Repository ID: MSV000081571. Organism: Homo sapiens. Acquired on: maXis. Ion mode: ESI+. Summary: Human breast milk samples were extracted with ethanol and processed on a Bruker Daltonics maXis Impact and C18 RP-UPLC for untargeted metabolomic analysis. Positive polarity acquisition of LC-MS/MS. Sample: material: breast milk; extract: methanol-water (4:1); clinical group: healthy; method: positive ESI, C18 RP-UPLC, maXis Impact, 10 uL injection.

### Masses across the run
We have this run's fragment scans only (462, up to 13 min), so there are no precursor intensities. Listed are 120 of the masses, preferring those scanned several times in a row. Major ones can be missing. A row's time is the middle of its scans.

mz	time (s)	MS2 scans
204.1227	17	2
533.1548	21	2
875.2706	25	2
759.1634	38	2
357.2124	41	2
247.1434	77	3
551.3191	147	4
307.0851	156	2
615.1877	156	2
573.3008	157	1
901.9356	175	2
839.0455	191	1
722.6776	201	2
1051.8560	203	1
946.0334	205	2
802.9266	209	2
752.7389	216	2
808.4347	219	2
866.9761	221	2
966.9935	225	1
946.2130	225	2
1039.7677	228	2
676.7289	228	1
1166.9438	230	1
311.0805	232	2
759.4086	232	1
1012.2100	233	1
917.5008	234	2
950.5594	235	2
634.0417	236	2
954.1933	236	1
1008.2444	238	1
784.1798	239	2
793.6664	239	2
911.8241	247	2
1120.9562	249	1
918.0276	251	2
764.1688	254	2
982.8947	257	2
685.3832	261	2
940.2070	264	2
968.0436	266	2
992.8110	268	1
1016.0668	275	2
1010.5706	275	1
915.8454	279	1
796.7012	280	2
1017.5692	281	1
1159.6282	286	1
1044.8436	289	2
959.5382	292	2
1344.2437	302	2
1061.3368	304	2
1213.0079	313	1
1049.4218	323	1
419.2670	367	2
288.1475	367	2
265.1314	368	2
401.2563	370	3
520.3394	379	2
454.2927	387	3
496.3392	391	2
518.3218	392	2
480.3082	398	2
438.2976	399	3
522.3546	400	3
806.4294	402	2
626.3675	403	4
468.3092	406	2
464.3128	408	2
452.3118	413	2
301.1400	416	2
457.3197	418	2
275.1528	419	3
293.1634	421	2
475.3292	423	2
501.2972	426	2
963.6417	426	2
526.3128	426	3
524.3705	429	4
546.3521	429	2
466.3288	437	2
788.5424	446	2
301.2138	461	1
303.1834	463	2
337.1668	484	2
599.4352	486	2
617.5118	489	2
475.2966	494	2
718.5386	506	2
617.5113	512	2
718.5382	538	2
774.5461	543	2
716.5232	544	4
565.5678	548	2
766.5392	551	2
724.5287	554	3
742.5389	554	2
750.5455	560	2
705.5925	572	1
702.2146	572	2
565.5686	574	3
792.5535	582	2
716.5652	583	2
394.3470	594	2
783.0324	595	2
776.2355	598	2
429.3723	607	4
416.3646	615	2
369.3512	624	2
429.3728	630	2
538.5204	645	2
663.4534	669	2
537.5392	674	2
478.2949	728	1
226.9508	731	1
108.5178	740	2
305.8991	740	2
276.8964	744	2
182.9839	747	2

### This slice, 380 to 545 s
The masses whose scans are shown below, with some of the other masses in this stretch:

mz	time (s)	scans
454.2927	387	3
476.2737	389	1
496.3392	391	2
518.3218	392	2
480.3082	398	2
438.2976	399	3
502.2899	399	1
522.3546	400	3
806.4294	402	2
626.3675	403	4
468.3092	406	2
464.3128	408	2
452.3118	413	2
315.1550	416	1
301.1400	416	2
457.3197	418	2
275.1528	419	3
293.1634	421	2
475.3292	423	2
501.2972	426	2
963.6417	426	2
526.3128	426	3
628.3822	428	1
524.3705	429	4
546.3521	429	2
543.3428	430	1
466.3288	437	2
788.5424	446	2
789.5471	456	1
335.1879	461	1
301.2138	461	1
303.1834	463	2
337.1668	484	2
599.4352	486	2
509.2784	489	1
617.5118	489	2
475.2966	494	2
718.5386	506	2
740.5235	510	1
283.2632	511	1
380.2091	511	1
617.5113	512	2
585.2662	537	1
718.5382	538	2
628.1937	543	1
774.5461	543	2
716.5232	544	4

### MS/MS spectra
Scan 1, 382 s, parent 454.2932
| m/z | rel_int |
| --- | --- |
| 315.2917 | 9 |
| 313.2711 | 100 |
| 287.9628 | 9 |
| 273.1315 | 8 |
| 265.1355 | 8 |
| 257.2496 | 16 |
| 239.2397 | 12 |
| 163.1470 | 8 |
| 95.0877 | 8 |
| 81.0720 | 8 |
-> Level 3: LPE 16:0 | C21H44NO7P | [M+H]+.
Peak formulas, by exact mass:
163.1470: C12H19+

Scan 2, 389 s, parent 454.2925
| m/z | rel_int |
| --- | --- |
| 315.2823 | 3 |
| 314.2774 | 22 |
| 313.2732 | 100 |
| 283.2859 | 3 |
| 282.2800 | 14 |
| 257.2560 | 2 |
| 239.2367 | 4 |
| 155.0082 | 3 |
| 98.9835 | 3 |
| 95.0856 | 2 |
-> [M+H]+ of LPE 16:0, C21H44NO7P (rule-based lipid annotation).
Peak formulas, by exact mass:
313.2732: C19H37O3+
239.2367: C16H31O+

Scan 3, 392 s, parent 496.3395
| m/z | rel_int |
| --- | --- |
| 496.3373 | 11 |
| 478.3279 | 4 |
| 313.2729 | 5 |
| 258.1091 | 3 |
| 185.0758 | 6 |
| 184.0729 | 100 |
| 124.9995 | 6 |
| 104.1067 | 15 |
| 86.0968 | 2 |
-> Lipid: LPC 16:0 (C24H50NO7P, [M+H]+). The spectrum gives chain length, not branching or attachment site.
Peak formulas, by exact mass:
496.3373: C24H51NO7P+ precursor
478.3279: C24H49NO6P+ loss of H2O
313.2729: C19H37O3+
184.0729: C5H15NO4P+
124.9995: C2H6O4P+
104.1067: C5H14NO+

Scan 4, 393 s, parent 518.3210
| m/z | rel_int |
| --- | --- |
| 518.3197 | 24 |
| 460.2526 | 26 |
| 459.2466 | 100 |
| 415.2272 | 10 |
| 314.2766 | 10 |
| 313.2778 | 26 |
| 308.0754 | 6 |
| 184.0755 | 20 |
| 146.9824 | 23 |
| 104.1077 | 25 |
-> Appears at about the same time as scan 3, and the two masses fit one molecule, C24H50NO7P, as [M+H]+ there and [M+Na]+ here. Probably LPC 16:0, C24H50NO7P, as [M+Na]+. A better scan would help confirm this. (p = 0.71).
Peak formulas, by exact mass:
518.3197: C24H50NNaO7P+ precursor
459.2466: C21H41NaO7P+ loss of C3H9N
184.0755: C12H10NO+
146.9824: C2H5NaO4P+
104.1077: C5H14NO+

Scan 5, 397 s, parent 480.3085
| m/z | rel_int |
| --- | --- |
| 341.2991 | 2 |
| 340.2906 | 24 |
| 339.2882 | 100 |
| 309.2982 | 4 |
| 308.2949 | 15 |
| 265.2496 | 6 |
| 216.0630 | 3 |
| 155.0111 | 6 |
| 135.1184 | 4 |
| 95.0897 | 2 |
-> lysophosphatidylethanolamine; LPE 18:1; C23H46NO7P; [M+H]+.
Peak formulas, by exact mass:
339.2882: C21H39O3+
308.2949: C20H38NO+

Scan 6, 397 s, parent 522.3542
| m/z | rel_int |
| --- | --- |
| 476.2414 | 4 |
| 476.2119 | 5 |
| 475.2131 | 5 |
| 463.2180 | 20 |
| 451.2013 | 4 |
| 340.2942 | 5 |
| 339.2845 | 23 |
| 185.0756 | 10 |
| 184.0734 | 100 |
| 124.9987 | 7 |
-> lysophosphatidylcholine; LPC 18:1; C26H52NO7P; [M+H]+.
Peak formulas, by exact mass:
184.0734: C5H15NO4P+
124.9987: C2H6O4P+

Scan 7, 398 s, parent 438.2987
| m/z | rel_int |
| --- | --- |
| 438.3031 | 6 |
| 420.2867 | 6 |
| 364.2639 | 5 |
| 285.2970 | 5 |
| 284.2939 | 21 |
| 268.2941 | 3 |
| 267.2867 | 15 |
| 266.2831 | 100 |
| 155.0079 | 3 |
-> Lipid LPE O-16:1 (C21H44NO6P, [M+H]+), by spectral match. (ether lysophosphatidylethanolamine).
Peak formulas, by exact mass:
420.2867: C21H43NO5P+ loss of H2O
284.2939: C18H38NO+
266.2831: C18H36N+

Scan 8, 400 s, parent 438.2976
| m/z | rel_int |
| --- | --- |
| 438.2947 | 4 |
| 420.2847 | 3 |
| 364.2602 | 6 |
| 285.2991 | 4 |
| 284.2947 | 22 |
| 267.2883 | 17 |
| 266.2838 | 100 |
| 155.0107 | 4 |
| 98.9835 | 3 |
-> [M+H]+ of LPE O-16:1, C21H44NO6P; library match, given at the level the spectrum supports. (ether lysophosphatidylethanolamine).
Peak formulas, by exact mass:
438.2947: C21H45NO6P+ precursor
420.2847: C21H43NO5P+ loss of H2O
364.2602: C18H39NO4P+ loss of C3H6O2
284.2947: C18H38NO+
266.2838: C18H36N+
155.0107: C3H8O5P+
98.9835: H4O4P+

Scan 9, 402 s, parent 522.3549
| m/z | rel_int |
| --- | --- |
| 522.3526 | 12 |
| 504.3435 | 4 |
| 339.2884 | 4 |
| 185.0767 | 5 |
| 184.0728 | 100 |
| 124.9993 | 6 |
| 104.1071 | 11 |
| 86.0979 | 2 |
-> Lipid: LPC 18:1 (C26H52NO7P, [M+H]+).
Peak formulas, by exact mass:
522.3526: C26H53NO7P+ precursor
339.2884: C21H39O3+
184.0728: C5H15NO4P+
124.9993: C2H6O4P+
104.1071: C5H14NO+

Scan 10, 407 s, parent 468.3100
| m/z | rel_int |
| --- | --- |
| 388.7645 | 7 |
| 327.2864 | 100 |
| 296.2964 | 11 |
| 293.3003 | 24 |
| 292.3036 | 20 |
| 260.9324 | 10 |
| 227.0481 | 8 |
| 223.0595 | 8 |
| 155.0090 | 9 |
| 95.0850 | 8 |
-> lysophosphatidylethanolamine; LPE 17:0; C22H46NO7P; [M+H]+.
Peak formulas, by exact mass:
155.0090: C3H8O5P+
95.0850: C7H11+

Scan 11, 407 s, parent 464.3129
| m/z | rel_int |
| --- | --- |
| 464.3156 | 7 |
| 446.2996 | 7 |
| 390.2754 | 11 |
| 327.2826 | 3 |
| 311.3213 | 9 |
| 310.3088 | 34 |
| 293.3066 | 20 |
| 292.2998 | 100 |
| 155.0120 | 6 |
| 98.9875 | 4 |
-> Likely formula C23H46NO6P ([M+H]+, ion C23H47NO6P+). (p = 0.96). Likely class: Glycerophospholipids.
Candidates for C23H46NO6P [M+H]+, with the chance of each:
CCCCCC=CCC=CCCCCCCCCNCCOP(=O)(O)OCC(O)CO (in silico) 14%
something else 86%
Peak formulas, by exact mass:
464.3156: C23H47NO6P+ precursor
390.2754: C20H41NO4P+ loss of C3H6O2
310.3088: C20H40NO+
292.2998: C20H38N+

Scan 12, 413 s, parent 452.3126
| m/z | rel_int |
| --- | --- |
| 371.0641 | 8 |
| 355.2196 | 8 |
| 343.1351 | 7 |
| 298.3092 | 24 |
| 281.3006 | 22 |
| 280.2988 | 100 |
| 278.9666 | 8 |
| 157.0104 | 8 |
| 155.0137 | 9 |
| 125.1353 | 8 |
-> Best ion formula, uncertain: C22H47NO6P+. (p = 0.80).
Peak formulas, by exact mass:
298.3092: C19H40NO+
280.2988: C19H38N+

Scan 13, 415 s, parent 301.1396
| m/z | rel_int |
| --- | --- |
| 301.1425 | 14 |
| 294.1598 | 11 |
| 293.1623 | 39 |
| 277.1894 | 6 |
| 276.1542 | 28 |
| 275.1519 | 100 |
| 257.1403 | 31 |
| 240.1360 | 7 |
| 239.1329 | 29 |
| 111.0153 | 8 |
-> Best ion formula, uncertain: C16H22NaO4+. This ion alone may not settle the call. Much of the strong signal is not assigned to this ion.

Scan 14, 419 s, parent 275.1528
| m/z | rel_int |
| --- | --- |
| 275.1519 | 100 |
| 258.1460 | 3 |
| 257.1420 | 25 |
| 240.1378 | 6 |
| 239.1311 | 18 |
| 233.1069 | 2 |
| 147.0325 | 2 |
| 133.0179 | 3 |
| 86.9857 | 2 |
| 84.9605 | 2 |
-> Neutral losses: H2O to 257.1420, 2 H2O to 239.1311.

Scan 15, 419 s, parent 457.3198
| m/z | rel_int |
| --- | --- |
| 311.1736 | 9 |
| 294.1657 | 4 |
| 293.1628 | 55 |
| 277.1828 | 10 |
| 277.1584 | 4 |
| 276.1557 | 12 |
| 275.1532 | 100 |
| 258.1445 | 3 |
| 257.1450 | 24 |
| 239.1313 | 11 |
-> Tentative formulas, best first: C23H45N4O3S+ 0.09.

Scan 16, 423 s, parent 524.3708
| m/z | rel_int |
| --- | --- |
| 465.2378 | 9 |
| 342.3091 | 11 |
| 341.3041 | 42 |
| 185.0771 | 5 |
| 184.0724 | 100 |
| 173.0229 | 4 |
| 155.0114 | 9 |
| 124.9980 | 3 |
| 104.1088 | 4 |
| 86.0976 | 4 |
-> Ion formula C26H55NO7P+; adduct and structure open. (p = 0.98). Likely class: Glycerophospholipids. A better scan would help confirm this.
Peak formulas, by exact mass:
341.3041: C21H41O3+
184.0724: C5H15NO4P+

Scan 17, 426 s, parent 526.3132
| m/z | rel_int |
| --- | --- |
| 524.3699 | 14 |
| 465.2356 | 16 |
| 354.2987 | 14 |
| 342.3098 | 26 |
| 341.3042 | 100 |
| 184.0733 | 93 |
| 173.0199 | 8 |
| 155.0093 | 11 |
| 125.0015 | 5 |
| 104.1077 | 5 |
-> A weak lead: LPS 18:0, C24H48NO9P, [M+H]+. (p = 0.57).
Peak formulas, by exact mass:
354.2987: C21H40NO3+
341.3042: C21H41O3+
184.0733: C5H15NO4P+
173.0199: C3H10O6P+
155.0093: C3H8O5P+
104.1077: C5H14NO+

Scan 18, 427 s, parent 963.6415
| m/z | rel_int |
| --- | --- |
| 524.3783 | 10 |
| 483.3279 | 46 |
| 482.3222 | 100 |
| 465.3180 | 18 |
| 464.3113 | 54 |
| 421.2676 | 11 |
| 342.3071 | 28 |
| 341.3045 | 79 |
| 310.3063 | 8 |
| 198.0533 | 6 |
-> Ion formula C46H97N2O14P2+; adduct and structure open. (p = 0.95). Likely class: Glycerophospholipids.
Peak formulas, by exact mass:
482.3222: C23H49NO7P+
464.3113: C23H47NO6P+
421.2676: C23H37N2O5+
341.3045: C21H41O3+

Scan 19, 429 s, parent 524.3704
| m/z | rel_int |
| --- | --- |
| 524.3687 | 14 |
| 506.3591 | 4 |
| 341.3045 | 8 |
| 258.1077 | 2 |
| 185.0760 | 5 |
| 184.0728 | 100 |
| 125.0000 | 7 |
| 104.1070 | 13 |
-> lysophosphatidylcholine; LPC 18:0; C26H54NO7P; [M+H]+.
Peak formulas, by exact mass:
524.3687: C26H55NO7P+ precursor
506.3591: C26H53NO6P+ loss of H2O
341.3045: C21H41O3+
184.0728: C5H15NO4P+
125.0000: C2H6O4P+
104.1070: C5H14NO+

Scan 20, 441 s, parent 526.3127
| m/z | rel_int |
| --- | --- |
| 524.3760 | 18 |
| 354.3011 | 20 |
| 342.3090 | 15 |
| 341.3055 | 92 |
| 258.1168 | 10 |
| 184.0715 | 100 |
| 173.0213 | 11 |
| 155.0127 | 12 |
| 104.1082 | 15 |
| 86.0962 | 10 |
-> Ion formula C24H49NO9P+; adduct and structure open.

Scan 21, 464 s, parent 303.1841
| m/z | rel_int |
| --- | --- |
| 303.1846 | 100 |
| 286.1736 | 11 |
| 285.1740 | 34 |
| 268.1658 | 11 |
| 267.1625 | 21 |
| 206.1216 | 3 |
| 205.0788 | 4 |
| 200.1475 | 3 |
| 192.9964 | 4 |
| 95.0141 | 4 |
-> Neutral losses: H2O to 285.1740, 2 H2O to 267.1625.

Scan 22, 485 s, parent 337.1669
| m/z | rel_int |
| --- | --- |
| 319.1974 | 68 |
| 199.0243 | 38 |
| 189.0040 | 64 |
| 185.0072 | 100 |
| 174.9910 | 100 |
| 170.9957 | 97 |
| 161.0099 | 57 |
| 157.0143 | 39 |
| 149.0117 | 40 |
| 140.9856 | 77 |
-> Likely metal adduct ion. (p = 0.71)

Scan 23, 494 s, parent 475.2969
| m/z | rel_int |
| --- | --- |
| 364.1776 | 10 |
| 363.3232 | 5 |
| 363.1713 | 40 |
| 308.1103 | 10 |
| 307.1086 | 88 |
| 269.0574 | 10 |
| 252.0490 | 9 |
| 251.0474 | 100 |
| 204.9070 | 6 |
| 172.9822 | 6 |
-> Likely formula C28H43O4P ([M+H]+, ion C28H44O4P+).

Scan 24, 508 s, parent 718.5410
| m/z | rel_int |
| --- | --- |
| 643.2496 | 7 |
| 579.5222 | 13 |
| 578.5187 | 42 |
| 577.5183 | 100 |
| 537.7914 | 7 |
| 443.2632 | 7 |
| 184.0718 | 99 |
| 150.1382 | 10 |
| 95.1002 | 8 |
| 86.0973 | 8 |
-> Ion formula C39H77NO8P+; adduct and structure open. (p = 0.94). Likely class: Glycerophospholipids. A better scan would help confirm this.
Peak formulas, by exact mass:
577.5183: C37H69O4+

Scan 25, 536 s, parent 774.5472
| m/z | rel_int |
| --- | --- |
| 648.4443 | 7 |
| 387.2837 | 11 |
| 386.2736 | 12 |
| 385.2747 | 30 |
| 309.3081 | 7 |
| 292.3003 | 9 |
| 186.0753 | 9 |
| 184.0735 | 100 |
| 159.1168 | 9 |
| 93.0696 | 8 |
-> Small ions: 159.1168 C12H15+, 93.0696 C7H9+.

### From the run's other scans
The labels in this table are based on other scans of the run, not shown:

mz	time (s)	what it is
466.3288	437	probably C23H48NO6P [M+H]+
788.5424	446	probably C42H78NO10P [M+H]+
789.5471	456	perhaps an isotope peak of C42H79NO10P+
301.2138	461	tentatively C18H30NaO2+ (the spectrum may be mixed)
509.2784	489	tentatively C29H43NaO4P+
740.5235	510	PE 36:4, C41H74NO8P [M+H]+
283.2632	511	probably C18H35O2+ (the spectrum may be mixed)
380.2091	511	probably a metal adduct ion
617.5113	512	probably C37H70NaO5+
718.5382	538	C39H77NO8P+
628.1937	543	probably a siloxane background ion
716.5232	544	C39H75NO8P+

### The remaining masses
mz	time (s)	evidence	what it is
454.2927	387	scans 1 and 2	LPE 16:0, C21H44NO7P [M+H]+
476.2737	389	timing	probably [M+Na]+ of the molecule that gives 454.2927 (LPE 16:0)
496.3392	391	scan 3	LPC 16:0, C24H50NO7P [M+H]+
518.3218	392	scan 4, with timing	probably [M+Na]+ of the molecule that gives 496.3392 (LPC 16:0)
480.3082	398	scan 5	LPE 18:1, C23H46NO7P [M+H]+
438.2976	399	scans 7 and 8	putatively LPE O-16:1, C21H44NO6P [M+H]+
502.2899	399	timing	probably [M+Na]+ of the molecule that gives 480.3082 (LPE 18:1)
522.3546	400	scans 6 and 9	LPC 18:1, C26H52NO7P [M+H]+
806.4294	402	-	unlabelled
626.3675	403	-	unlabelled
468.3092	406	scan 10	LPE 17:0, C22H46NO7P [M+H]+
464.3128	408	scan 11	probably C23H46NO6P [M+H]+
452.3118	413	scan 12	tentatively C22H47NO6P+
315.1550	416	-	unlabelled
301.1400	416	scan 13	tentatively C16H22NaO4+ (the spectrum may be mixed)
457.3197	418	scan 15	unlabelled
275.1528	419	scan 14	unlabelled
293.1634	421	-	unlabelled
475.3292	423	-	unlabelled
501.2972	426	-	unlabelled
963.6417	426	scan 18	C46H97N2O14P2+
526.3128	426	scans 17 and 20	tentatively LPS 18:0, C24H48NO9P [M+H]+
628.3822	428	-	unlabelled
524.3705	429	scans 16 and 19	LPC 18:0, C26H54NO7P [M+H]+
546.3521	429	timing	probably [M+Na]+ of the molecule that gives 524.3705 (LPC 18:0)
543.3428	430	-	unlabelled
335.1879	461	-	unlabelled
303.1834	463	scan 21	unlabelled
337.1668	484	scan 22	probably a metal adduct ion
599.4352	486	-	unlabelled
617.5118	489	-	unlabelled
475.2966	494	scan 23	probably C28H43O4P [M+H]+
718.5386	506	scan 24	probably C39H77NO8P+
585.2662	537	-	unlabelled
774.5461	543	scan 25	unlabelled

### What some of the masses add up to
- At 387 s, 2 masses probably come from one molecule, LPE 16:0 (C21H44NO7P): 454.2927 [M+H]+ and 476.2737 [M+Na]+.
- At 391 s, 2 masses probably come from one molecule, LPC 16:0 (C24H50NO7P): 496.3392 [M+H]+ and 518.3218 [M+Na]+.
- At 398 s, 2 masses probably come from one molecule, LPE 18:1 (C23H46NO7P): 480.3082 [M+H]+ and 502.2899 [M+Na]+.
- At 429 s, 2 masses probably come from one molecule, LPC 18:0 (C26H54NO7P): 524.3705 [M+H]+ and 546.3521 [M+Na]+.